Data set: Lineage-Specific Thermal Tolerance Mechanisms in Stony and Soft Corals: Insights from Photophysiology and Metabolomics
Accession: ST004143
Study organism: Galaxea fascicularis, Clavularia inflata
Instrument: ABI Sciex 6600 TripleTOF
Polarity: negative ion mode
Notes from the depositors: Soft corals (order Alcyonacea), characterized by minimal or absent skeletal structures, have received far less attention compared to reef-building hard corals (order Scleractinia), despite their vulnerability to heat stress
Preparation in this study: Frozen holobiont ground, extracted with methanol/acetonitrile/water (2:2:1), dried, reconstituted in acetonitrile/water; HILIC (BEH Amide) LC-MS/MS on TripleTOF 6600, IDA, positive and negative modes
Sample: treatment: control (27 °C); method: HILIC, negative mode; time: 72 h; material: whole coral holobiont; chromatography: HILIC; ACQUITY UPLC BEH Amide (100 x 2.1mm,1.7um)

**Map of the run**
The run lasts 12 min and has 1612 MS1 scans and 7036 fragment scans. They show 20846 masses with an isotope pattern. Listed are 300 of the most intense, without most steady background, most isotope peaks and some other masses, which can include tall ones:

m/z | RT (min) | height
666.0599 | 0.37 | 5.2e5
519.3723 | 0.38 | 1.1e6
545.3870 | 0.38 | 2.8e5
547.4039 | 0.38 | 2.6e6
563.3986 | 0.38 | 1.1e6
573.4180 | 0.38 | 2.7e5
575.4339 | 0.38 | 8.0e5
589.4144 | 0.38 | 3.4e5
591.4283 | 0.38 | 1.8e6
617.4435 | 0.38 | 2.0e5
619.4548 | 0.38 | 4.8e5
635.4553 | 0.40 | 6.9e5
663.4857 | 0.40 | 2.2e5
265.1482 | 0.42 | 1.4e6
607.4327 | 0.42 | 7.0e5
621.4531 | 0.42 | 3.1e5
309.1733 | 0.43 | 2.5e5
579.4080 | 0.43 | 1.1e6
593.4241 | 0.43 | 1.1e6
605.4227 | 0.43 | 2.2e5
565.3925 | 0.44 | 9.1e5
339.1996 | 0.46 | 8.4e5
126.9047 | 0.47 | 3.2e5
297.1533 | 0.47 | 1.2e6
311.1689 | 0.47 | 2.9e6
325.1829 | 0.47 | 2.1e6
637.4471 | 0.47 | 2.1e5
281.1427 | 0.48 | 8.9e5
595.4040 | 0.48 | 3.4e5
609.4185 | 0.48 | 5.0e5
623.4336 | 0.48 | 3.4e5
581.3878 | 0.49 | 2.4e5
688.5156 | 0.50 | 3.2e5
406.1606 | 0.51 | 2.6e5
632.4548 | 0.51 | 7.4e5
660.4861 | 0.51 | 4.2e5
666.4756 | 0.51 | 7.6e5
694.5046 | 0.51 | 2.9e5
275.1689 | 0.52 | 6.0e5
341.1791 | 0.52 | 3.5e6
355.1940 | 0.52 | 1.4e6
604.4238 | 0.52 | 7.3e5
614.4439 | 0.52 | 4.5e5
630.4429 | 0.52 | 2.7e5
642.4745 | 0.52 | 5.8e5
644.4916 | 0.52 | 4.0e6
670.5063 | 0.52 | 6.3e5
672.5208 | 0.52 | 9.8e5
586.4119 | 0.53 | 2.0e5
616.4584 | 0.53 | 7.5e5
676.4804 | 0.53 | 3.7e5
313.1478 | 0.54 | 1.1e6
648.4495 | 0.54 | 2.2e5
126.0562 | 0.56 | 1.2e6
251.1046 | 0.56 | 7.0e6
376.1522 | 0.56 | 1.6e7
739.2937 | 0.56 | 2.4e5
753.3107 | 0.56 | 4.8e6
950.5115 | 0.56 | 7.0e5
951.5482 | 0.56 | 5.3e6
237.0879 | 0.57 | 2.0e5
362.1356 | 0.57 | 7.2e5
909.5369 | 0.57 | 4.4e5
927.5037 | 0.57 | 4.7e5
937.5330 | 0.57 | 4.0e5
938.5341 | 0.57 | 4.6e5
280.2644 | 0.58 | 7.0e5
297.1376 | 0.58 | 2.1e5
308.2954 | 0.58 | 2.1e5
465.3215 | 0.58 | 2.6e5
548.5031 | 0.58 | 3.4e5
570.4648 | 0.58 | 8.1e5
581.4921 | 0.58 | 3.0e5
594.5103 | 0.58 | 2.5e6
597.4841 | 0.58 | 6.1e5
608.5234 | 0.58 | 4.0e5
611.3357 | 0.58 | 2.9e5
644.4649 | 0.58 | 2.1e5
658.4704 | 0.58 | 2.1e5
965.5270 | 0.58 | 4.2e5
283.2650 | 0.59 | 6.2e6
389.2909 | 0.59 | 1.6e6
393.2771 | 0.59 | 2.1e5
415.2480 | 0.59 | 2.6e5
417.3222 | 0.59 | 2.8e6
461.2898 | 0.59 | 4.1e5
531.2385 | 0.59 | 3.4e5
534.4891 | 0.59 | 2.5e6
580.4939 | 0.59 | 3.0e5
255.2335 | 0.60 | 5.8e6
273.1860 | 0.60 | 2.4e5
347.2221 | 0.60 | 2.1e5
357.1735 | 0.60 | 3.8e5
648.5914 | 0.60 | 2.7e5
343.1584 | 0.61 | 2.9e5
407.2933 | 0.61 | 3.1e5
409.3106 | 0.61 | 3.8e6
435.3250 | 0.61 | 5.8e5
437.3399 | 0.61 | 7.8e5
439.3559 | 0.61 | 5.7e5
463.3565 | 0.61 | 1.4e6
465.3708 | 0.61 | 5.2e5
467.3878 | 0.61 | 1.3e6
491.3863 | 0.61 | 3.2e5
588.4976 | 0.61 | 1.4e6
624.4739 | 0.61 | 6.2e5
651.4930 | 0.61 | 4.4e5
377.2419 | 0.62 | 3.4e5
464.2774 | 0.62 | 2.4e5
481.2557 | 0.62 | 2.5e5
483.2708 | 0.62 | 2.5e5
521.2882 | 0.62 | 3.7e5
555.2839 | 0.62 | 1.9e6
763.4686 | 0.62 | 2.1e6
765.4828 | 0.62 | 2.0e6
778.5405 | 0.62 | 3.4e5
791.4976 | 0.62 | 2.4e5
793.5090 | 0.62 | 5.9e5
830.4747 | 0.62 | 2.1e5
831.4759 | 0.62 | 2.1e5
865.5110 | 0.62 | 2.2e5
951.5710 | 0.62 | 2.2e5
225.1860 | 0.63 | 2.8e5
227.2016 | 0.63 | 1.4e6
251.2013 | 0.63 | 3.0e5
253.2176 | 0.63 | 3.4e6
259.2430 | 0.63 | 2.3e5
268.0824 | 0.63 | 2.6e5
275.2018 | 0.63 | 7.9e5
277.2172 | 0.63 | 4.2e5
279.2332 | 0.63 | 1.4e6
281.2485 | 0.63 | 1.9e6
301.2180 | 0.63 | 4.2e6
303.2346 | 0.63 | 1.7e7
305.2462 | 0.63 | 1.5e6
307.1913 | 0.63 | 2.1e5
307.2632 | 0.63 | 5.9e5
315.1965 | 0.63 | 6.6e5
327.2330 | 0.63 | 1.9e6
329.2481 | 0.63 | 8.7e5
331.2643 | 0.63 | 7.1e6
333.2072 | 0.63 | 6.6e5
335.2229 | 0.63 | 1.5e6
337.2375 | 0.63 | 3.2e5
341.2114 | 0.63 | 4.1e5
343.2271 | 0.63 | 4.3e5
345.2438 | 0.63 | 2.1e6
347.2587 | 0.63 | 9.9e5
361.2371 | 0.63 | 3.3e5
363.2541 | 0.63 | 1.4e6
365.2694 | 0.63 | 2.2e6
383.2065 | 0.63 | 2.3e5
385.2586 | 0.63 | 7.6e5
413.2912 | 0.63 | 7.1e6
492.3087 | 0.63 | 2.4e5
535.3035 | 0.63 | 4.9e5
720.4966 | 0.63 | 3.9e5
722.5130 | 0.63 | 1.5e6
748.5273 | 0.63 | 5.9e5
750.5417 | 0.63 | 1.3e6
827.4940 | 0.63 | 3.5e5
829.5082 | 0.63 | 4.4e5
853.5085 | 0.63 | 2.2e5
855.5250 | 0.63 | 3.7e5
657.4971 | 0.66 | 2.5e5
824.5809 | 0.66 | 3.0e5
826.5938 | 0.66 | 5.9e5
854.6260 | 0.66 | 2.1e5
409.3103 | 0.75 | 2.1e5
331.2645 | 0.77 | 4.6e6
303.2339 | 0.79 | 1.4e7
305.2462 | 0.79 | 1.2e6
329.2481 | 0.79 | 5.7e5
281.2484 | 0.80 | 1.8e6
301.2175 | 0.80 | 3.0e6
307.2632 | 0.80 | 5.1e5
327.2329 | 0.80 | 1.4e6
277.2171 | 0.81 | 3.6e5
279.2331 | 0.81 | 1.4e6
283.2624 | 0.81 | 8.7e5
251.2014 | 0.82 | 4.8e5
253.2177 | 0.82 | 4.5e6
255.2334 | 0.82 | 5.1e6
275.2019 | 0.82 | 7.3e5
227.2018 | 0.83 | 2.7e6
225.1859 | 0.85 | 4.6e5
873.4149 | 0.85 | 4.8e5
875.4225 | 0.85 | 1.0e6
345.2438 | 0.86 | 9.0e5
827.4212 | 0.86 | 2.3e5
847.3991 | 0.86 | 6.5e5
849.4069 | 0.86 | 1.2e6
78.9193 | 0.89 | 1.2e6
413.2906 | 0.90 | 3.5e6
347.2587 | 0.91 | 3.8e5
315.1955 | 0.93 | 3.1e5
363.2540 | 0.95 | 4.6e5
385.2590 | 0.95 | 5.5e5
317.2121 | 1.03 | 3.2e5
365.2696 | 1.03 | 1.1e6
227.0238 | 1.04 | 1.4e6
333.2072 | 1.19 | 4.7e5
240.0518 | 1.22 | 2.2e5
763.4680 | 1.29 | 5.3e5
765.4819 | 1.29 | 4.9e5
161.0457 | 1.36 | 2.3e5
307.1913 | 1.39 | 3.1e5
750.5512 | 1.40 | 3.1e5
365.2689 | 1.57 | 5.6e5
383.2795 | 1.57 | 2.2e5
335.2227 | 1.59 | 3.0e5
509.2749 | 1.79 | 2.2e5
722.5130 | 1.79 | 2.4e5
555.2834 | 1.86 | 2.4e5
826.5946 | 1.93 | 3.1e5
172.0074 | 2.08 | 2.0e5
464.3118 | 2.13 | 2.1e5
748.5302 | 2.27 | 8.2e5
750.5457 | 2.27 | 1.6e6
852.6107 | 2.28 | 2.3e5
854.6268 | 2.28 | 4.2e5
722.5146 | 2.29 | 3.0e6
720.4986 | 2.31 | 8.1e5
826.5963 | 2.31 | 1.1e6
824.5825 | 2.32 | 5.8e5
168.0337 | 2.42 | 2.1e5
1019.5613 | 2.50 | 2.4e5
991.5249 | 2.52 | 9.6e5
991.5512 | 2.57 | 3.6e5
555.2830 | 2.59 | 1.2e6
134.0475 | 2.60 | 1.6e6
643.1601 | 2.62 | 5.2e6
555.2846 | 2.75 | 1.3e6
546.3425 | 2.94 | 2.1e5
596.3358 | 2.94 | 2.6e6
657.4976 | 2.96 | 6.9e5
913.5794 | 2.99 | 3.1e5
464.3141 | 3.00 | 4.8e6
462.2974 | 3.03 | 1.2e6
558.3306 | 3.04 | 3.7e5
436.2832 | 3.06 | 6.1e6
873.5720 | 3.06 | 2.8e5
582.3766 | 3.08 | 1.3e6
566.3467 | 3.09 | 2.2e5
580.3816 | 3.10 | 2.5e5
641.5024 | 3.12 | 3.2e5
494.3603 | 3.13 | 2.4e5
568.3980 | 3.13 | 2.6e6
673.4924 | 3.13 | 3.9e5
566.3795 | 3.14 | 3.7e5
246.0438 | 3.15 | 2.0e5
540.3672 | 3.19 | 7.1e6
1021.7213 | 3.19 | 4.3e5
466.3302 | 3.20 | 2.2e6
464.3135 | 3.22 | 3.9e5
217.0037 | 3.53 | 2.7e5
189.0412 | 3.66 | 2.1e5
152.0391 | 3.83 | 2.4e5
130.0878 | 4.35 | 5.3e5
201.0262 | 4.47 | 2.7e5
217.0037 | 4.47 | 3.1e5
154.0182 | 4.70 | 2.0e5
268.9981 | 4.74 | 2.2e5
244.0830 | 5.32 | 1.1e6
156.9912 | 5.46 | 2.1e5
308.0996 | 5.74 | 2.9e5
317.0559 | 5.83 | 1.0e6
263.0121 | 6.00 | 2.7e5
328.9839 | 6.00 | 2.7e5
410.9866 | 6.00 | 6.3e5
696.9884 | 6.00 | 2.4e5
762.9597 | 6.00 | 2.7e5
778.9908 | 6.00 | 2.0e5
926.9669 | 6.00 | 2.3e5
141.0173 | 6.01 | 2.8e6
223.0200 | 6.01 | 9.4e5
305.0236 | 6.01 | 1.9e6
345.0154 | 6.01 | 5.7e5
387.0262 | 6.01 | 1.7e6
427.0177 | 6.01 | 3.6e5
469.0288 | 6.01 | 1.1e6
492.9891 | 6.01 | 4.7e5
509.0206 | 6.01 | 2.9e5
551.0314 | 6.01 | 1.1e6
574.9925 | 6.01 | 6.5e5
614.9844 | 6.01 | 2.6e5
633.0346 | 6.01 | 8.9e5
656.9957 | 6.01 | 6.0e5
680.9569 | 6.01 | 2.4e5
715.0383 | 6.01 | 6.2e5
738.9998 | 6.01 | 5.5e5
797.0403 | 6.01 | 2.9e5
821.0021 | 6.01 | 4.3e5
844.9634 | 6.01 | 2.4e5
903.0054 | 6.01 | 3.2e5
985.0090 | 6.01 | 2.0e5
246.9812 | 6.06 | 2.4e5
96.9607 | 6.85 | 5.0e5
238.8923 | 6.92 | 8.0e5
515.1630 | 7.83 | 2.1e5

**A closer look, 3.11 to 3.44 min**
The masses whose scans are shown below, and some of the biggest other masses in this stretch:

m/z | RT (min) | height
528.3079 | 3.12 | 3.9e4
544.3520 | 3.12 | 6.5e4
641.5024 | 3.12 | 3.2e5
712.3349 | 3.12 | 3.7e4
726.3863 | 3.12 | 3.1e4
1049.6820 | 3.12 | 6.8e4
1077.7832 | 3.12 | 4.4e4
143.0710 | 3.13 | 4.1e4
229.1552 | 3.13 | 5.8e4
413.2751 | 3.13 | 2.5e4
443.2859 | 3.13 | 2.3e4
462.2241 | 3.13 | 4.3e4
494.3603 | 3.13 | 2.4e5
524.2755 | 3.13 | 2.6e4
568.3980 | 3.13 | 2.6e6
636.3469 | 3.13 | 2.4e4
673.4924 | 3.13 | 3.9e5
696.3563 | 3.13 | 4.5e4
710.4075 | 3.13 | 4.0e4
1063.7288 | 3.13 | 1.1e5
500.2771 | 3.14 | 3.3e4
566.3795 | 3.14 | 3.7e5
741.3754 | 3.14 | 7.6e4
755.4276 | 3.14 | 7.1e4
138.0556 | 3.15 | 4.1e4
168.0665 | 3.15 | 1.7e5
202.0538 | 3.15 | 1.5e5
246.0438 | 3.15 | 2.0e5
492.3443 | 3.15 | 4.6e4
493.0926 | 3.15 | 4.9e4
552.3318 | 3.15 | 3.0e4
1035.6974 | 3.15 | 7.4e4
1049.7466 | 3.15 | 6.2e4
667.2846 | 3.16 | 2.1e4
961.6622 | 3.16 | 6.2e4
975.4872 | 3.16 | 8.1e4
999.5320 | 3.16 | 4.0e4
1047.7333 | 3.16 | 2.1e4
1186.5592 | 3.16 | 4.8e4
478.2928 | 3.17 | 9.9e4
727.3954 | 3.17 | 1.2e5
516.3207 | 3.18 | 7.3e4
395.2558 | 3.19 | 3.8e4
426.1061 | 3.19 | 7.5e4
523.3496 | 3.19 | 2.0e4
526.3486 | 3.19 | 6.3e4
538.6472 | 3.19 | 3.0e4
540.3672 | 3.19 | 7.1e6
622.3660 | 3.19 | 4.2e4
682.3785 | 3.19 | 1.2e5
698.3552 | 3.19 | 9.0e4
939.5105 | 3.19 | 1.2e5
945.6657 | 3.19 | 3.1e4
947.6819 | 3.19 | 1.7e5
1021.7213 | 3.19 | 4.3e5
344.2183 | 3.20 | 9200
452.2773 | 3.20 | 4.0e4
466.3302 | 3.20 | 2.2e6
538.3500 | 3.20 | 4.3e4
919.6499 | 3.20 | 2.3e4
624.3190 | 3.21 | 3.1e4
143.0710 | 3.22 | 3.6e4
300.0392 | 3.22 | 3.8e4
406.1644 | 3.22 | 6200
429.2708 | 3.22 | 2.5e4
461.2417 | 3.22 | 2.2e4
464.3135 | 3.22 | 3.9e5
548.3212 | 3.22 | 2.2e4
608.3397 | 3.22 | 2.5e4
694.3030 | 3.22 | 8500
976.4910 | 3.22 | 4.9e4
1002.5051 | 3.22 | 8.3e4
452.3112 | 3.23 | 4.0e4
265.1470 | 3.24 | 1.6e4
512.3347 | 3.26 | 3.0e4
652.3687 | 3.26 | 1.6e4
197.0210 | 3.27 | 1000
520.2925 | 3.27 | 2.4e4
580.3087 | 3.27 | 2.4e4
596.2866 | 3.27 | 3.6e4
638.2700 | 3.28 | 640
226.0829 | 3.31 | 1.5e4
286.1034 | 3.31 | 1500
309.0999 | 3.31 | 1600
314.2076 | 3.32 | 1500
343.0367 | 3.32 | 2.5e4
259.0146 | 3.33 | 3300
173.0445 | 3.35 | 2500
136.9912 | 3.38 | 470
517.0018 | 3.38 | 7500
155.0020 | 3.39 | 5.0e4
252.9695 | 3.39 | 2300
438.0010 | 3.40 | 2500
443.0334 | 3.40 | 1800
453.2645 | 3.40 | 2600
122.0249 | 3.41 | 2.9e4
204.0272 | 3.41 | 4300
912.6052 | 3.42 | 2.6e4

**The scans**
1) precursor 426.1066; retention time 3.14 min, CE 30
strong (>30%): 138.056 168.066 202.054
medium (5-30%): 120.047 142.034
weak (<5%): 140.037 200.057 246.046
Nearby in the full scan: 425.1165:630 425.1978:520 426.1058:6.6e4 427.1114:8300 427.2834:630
No annotation.

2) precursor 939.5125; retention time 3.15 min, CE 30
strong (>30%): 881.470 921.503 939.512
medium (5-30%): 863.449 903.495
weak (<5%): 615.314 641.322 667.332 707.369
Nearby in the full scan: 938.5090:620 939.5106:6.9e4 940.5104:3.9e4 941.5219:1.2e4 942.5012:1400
Precursor loses H2O to 921.503, 2 H2O to 903.495.

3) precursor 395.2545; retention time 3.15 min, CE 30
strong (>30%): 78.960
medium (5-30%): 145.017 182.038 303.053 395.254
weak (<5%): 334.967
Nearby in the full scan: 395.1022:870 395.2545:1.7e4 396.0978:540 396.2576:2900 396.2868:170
Tentative composition C19H40O6P-. A better scan would help confirm this. Confidence 0.71.
Assigned peaks: m/z 78.960 O3P- | m/z 395.254 precursor

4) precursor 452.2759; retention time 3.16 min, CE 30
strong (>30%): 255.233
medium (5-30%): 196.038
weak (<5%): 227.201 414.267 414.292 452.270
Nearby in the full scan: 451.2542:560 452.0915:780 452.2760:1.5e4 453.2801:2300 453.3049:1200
LPE 16:0, C21H44NO7P, [M-H]-; lysophosphatidylethanolamine by its class-specific fragments.
Assigned peaks: m/z 196.038 C5H11NO5P- | m/z 255.233 C16H31O2-

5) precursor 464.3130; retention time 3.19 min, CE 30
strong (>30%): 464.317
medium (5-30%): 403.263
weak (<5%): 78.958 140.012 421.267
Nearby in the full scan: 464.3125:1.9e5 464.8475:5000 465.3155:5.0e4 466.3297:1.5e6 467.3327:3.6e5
Likely the lipid LPE O-18:1 (C23H48NO6P, [M-H]-). Confidence 0.82.
Assigned peaks: m/z 78.958 O3P- | m/z 140.012 C2H7NO4P- | m/z 403.263 C21H40O5P- loss of C2H7NO | m/z 464.317 precursor

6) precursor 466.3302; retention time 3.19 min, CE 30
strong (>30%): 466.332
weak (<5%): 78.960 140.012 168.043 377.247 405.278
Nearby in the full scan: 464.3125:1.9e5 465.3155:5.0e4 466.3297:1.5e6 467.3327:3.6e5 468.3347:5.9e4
The ion is C23H49NO6P-. Confidence 1.00.
Assigned peaks: m/z 78.960 O3P- | m/z 140.012 C2H7NO4P- | m/z 168.043 C4H11NO4P- | m/z 377.247 C19H38O5P- loss of C4H11NO | m/z 405.278 C21H42O5P- loss of C2H7NO | m/z 466.332 precursor

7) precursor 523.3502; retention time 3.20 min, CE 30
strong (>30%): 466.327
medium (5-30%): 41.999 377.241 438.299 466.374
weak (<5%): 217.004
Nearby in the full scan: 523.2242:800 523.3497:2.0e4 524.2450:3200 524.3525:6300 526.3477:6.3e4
Ranked ion formulas (unconfirmed): C27H47N4O6- 0.16.

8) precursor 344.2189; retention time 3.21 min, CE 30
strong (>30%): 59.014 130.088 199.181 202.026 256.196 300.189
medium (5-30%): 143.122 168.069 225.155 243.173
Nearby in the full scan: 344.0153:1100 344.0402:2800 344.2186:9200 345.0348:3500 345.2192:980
The ion is C16H30N3O5-. A better scan would help confirm this. Some main peaks are unassigned, so the spectrum may be mixed.

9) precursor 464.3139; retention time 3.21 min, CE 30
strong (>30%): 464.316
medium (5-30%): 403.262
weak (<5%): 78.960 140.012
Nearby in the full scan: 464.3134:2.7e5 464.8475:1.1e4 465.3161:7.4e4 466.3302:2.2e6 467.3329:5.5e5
Likely the lipid LPE O-18:1 (C23H48NO6P, [M-H]-). Confidence 0.82.
Assigned peaks: m/z 78.960 O3P- | m/z 140.012 C2H7NO4P- | m/z 403.262 C21H40O5P- loss of C2H7NO | m/z 464.316 precursor

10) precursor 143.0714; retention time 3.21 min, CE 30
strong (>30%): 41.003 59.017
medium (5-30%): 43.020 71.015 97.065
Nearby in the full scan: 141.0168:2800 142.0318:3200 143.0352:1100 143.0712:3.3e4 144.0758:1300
The ion is C7H11O3-. A better scan would help confirm this.

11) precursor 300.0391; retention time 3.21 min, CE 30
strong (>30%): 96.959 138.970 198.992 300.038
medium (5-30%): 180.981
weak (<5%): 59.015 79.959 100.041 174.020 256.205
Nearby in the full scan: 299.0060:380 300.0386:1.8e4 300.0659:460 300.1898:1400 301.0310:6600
[M-H]- of C8H15NO9S; best candidate, uncertain: N-Acetylglucosamine 6-sulfate, CC(=O)NC1C(O)OC(COS(=O)(=O)O)C(O)C1O. Confidence 0.60. Class: Organooxygen compounds.
Assigned peaks: m/z 59.015 C2H3O2- | m/z 100.041 C4H6NO2- | m/z 138.970 C2H3O5S- | m/z 180.981 C4H5O6S- | m/z 198.992 C4H7O7S- | m/z 300.038 precursor
Chance of each structure for C8H15NO9S [M-H]-: N-Acetylglucosamine 6-sulfate, CC(=O)NC1C(O)OC(COS(=O)(=O)O)C(O)C1O 60% | N-Acetylgalactosamine 6-sulfate, CC(=O)NC(C=O)C(O)C(O)C(O)COS(=O)(=O)O 3% | other 37%

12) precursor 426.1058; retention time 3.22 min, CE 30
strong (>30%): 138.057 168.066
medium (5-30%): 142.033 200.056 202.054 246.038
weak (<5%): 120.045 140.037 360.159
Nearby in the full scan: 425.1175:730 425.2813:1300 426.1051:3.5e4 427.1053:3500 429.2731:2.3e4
Low-mass fragments fit 138.057 C7H8NO2-. Ranked ion formulas (unconfirmed): C15H24NO11S- 0.08.

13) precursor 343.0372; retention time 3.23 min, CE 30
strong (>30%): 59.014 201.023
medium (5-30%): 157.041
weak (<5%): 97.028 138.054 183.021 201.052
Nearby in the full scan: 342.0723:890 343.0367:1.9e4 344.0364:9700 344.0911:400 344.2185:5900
Low-mass fragments fit 59.014 C2H3O2-. Ranked ion formulas (unconfirmed): C14H10F3N2O3S- 0.08.

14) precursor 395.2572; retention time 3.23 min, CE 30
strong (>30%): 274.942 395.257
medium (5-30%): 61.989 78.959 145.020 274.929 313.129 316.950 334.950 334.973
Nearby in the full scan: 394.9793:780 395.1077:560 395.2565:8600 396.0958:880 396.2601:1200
Tentative composition C19H40O6P-. A better scan would help confirm this. Some main peaks are unassigned, so the spectrum may be mixed.

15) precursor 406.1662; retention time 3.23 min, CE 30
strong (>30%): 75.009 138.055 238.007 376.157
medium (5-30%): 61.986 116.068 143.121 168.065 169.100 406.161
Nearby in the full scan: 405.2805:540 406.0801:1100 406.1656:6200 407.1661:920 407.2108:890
Precursor loses CH2O to 376.157. Low-mass fragments fit 75.009 C2H3O3-.

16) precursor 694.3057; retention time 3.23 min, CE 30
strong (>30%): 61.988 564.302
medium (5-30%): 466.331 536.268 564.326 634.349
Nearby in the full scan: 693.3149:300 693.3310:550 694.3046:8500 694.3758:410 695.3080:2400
Ranked ion formulas (unconfirmed): C27H53NO17P- 0.62. If C27H53NO17P-: fragment formulas: 564.326 C23H50NO14-, 564.302 C26H46NO12-, 466.331 C23H49NO6P-.

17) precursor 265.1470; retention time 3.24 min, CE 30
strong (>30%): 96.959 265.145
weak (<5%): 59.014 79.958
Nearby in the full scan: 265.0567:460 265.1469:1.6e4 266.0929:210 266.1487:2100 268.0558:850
Likely Dodecyl sulfate, CCCCCCCCCCCCOS(=O)(=O)O or a close isomer (C12H26O4S, [M-H]-). Confidence 0.72. Class: Organic sulfuric acids and derivatives.
Assigned peaks: m/z 96.959 HO4S- | m/z 265.145 precursor
Chance of each structure for C12H26O4S [M-H]-: Dodecyl sulfate, CCCCCCCCCCCCOS(=O)(=O)O 40% | other 60%

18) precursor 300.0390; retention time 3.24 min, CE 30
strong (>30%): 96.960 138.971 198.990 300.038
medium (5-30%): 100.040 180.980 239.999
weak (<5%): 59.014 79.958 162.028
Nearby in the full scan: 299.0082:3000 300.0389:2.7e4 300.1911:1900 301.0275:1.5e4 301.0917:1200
The ion is C8H14NO9S-.

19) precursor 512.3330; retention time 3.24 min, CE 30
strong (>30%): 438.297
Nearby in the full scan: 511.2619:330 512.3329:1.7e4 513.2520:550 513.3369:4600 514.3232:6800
Tentative composition C24H51NO8P-. Another ion of the same compound would help confirm this. Confidence 0.79.
Assigned peaks: m/z 438.297 C21H45NO6P- loss of C3H6O2

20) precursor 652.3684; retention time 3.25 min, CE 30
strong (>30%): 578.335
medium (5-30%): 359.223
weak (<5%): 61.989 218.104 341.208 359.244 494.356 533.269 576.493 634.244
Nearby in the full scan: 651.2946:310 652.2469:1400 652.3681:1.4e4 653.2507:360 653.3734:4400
Tentative composition C34H54NO11-. Confidence 0.57.
Assigned peaks: m/z 218.104 C9H16NO5- | m/z 359.223 C22H31O4- | m/z 578.335 C31H48NO9- loss of C3H6O2

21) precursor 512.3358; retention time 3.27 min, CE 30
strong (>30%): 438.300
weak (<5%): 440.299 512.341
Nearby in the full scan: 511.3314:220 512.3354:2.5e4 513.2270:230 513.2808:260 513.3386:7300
The ion is C24H51NO8P-. Another ion of the same compound would help confirm this. Confidence 0.95.
Assigned peaks: m/z 438.300 C21H45NO6P- loss of C3H6O2 | m/z 512.341 precursor

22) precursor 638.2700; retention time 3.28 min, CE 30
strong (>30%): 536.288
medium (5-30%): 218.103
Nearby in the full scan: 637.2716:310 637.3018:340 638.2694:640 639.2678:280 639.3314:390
Tentatively the lipid LPE 22:6 (C27H44NO7P, [M+CF3COO]-). Another ion of the same compound would help confirm this. Confidence 0.53.
Assigned peaks: m/z 218.103 C9H16NO5-

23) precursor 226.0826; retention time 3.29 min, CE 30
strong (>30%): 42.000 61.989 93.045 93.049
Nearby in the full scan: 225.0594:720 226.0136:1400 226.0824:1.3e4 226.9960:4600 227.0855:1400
The ion is C9H12N3O4-. A better scan would help confirm this. Some main peaks are unassigned, so the spectrum may be mixed.

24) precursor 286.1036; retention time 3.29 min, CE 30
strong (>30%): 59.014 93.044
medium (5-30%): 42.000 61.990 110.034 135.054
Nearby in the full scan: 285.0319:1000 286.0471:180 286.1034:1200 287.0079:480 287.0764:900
Tentative composition C11H16N3O6-. Another ion of the same compound would help confirm this.

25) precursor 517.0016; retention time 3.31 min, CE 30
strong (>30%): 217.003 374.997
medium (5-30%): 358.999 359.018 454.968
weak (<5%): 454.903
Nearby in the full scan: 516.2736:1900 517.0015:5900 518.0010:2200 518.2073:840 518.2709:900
Reads as metal adduct ion. Confidence 0.51.

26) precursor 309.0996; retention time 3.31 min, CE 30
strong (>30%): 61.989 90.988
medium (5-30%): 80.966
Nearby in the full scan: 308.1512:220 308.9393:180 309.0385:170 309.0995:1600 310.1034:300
The ion is C12H21O7S-. A better scan would help confirm this. Some main peaks are unassigned, so the spectrum may be mixed.

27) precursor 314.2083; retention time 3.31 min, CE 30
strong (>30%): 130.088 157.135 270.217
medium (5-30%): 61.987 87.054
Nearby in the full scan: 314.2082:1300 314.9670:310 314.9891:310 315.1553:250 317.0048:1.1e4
The ion is C15H28N3O4-. Confidence 1.00.
Assigned peaks: m/z 130.088 C6H12NO2- | m/z 157.135 C8H17N2O- | m/z 270.217 C14H28N3O2- loss of CO2

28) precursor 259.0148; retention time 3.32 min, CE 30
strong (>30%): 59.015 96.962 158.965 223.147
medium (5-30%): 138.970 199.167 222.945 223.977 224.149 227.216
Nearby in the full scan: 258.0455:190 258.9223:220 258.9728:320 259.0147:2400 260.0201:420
Reads as inorganic or metal-containing ion. A better scan would help confirm this. Confidence 0.78.

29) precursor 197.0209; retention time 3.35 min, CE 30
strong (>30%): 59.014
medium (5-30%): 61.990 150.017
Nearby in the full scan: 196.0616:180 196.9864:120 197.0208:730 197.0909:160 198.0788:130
Tentative composition C7H5N2O5-.

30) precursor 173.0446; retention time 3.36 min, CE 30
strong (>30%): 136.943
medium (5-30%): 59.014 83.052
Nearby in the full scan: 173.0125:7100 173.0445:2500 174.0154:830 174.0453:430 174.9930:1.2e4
Tentative composition C7H9O5-. A better scan would help confirm this. Some main peaks are unassigned, so the spectrum may be mixed. The spectrum may be mixed.

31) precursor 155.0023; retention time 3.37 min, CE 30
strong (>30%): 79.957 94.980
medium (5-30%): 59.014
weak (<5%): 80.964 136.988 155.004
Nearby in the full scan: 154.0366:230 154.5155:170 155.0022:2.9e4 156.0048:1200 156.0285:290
The ion is C3H7O5S-. Confidence 1.00. Class: Organic sulfonic acids and derivatives.
Assigned peaks: m/z 59.014 C2H3O2- loss of CH4O3S | m/z 94.980 CH3O3S- loss of C2H4O2 | m/z 155.004 precursor

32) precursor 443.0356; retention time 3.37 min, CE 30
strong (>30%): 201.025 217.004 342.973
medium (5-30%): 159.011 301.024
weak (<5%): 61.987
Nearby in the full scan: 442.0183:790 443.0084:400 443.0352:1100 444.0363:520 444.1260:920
Unknown.

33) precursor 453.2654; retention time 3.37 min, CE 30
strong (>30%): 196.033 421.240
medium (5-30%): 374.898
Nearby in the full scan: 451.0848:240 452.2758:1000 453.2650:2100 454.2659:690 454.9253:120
Tentative composition C28H37O5-. Confidence 0.52.
Assigned peaks: m/z 421.240 C27H33O4- loss of CH4O

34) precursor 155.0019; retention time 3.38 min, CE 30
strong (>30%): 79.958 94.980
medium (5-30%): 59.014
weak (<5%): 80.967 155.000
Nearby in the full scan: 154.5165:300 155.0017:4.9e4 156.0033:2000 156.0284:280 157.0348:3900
The ion is C3H7O5S-. Confidence 1.00. Class: Organic sulfonic acids and derivatives.
Assigned peaks: m/z 59.014 C2H3O2- loss of CH4O3S | m/z 94.980 CH3O3S- loss of C2H4O2

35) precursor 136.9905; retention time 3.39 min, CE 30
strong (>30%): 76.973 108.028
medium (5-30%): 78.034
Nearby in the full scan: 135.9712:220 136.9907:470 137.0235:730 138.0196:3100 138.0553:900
Tentative composition C3H5O4S-. Another ion of the same compound would help confirm this. Some main peaks are unassigned, so the spectrum may be mixed. The spectrum may be mixed.

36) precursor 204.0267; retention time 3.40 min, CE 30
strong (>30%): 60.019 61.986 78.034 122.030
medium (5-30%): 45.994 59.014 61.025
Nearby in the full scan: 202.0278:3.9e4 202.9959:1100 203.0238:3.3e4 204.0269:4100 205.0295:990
Low-mass fragments fit 78.034 C5H4N-, 59.014 C2H3O2-.

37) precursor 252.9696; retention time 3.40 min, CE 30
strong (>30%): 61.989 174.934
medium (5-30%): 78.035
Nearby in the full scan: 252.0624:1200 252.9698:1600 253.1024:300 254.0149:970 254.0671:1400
Reads as inorganic or metal-containing ion. A better scan would help confirm this. Confidence 0.78.

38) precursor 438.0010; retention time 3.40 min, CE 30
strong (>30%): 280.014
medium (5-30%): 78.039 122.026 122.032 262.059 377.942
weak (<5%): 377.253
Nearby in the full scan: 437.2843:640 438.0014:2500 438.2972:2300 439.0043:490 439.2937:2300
Ranked ion formulas (unconfirmed): C12H13N3O11PS- 0.14. The spectrum may be mixed.

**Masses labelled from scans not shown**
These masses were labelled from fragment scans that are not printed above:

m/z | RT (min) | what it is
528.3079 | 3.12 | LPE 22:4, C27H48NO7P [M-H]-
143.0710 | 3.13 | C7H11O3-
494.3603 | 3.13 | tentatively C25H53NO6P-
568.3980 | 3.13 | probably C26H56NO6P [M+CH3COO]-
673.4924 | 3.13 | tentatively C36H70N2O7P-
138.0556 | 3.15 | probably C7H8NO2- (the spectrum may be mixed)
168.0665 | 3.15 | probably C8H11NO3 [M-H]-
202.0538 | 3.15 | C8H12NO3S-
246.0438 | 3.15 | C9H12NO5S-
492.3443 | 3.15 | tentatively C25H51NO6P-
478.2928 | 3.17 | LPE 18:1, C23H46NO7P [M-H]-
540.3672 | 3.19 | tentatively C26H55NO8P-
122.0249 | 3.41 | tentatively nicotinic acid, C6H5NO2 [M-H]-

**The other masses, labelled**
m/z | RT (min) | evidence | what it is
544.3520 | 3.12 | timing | probably [M+Cl]- of the molecule that gives 568.3980 (C26H56NO6P)
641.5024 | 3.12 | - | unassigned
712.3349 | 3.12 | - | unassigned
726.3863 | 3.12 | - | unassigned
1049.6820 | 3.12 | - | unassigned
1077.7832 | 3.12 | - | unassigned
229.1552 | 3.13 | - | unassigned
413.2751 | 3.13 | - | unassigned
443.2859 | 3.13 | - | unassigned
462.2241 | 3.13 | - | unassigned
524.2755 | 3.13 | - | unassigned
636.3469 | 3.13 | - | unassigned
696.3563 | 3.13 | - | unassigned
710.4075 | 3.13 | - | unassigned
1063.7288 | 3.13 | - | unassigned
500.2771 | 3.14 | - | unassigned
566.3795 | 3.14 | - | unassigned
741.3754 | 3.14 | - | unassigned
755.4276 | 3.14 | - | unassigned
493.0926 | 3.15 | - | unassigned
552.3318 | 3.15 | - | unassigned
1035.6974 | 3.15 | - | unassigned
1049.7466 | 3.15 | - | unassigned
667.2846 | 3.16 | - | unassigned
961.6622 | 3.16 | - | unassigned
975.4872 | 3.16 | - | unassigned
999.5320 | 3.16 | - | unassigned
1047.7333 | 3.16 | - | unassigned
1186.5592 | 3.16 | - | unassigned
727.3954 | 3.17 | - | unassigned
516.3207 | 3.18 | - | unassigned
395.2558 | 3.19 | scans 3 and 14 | tentatively C19H40O6P-
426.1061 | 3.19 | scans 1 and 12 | unassigned
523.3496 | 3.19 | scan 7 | unassigned
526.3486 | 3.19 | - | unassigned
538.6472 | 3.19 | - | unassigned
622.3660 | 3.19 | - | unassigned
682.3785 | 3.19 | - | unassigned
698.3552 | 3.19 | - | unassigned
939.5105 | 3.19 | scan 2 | unassigned
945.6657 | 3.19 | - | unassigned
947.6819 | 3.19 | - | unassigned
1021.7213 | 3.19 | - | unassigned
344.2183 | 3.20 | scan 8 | probably C16H30N3O5- (the spectrum may be mixed)
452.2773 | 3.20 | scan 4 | LPE 16:0, C21H44NO7P [M-H]-
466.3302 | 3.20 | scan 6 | C23H49NO6P-
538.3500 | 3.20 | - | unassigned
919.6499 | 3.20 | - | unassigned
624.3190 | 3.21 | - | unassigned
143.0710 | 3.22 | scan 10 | probably C7H11O3-
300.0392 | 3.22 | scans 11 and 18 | tentatively N-Acetylglucosamine 6-sulfate, C8H15NO9S [M-H]-
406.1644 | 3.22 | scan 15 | unassigned
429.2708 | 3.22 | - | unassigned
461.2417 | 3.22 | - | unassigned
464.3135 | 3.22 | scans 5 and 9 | likely LPE O-18:1, C23H48NO6P [M-H]-
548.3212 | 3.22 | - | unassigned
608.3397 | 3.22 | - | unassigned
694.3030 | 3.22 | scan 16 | unassigned
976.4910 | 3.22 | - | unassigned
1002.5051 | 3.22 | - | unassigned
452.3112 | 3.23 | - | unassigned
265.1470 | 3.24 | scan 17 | likely Dodecyl sulfate or an isomer, C12H26O4S [M-H]-, usually a lab contaminant
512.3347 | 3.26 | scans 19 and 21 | tentatively C24H51NO8P-
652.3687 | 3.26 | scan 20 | tentatively C34H54NO11-
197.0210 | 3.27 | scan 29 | tentatively C7H5N2O5-
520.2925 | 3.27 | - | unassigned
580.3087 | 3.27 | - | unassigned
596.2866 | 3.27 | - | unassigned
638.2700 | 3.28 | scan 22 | tentatively LPE 22:6, C27H44NO7P [M+CF3COO]-
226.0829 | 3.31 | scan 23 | probably C9H12N3O4- (the spectrum may be mixed)
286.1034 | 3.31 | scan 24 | tentatively C11H16N3O6-
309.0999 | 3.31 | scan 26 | probably C12H21O7S- (the spectrum may be mixed)
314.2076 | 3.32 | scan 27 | C15H28N3O4-
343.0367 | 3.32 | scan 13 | unassigned
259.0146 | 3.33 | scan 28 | probably an inorganic or metal-containing ion
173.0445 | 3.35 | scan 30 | tentatively C7H9O5- (the spectrum may be mixed)
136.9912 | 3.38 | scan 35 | tentatively C3H5O4S- (the spectrum may be mixed)
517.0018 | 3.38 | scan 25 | probably a metal adduct ion
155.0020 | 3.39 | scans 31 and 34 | C3H7O5S-
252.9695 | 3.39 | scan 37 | probably an inorganic or metal-containing ion
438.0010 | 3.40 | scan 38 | unassigned
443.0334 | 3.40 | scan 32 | unassigned
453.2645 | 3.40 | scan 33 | tentatively C28H37O5-
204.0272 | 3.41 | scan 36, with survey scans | probably an isotope peak of 201.0261
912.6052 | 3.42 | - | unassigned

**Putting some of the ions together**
- At 3.13 min, 2 masses probably come from one molecule, C26H56NO6P: 568.3980 [M+CH3COO]- and 544.3520 [M+Cl]-.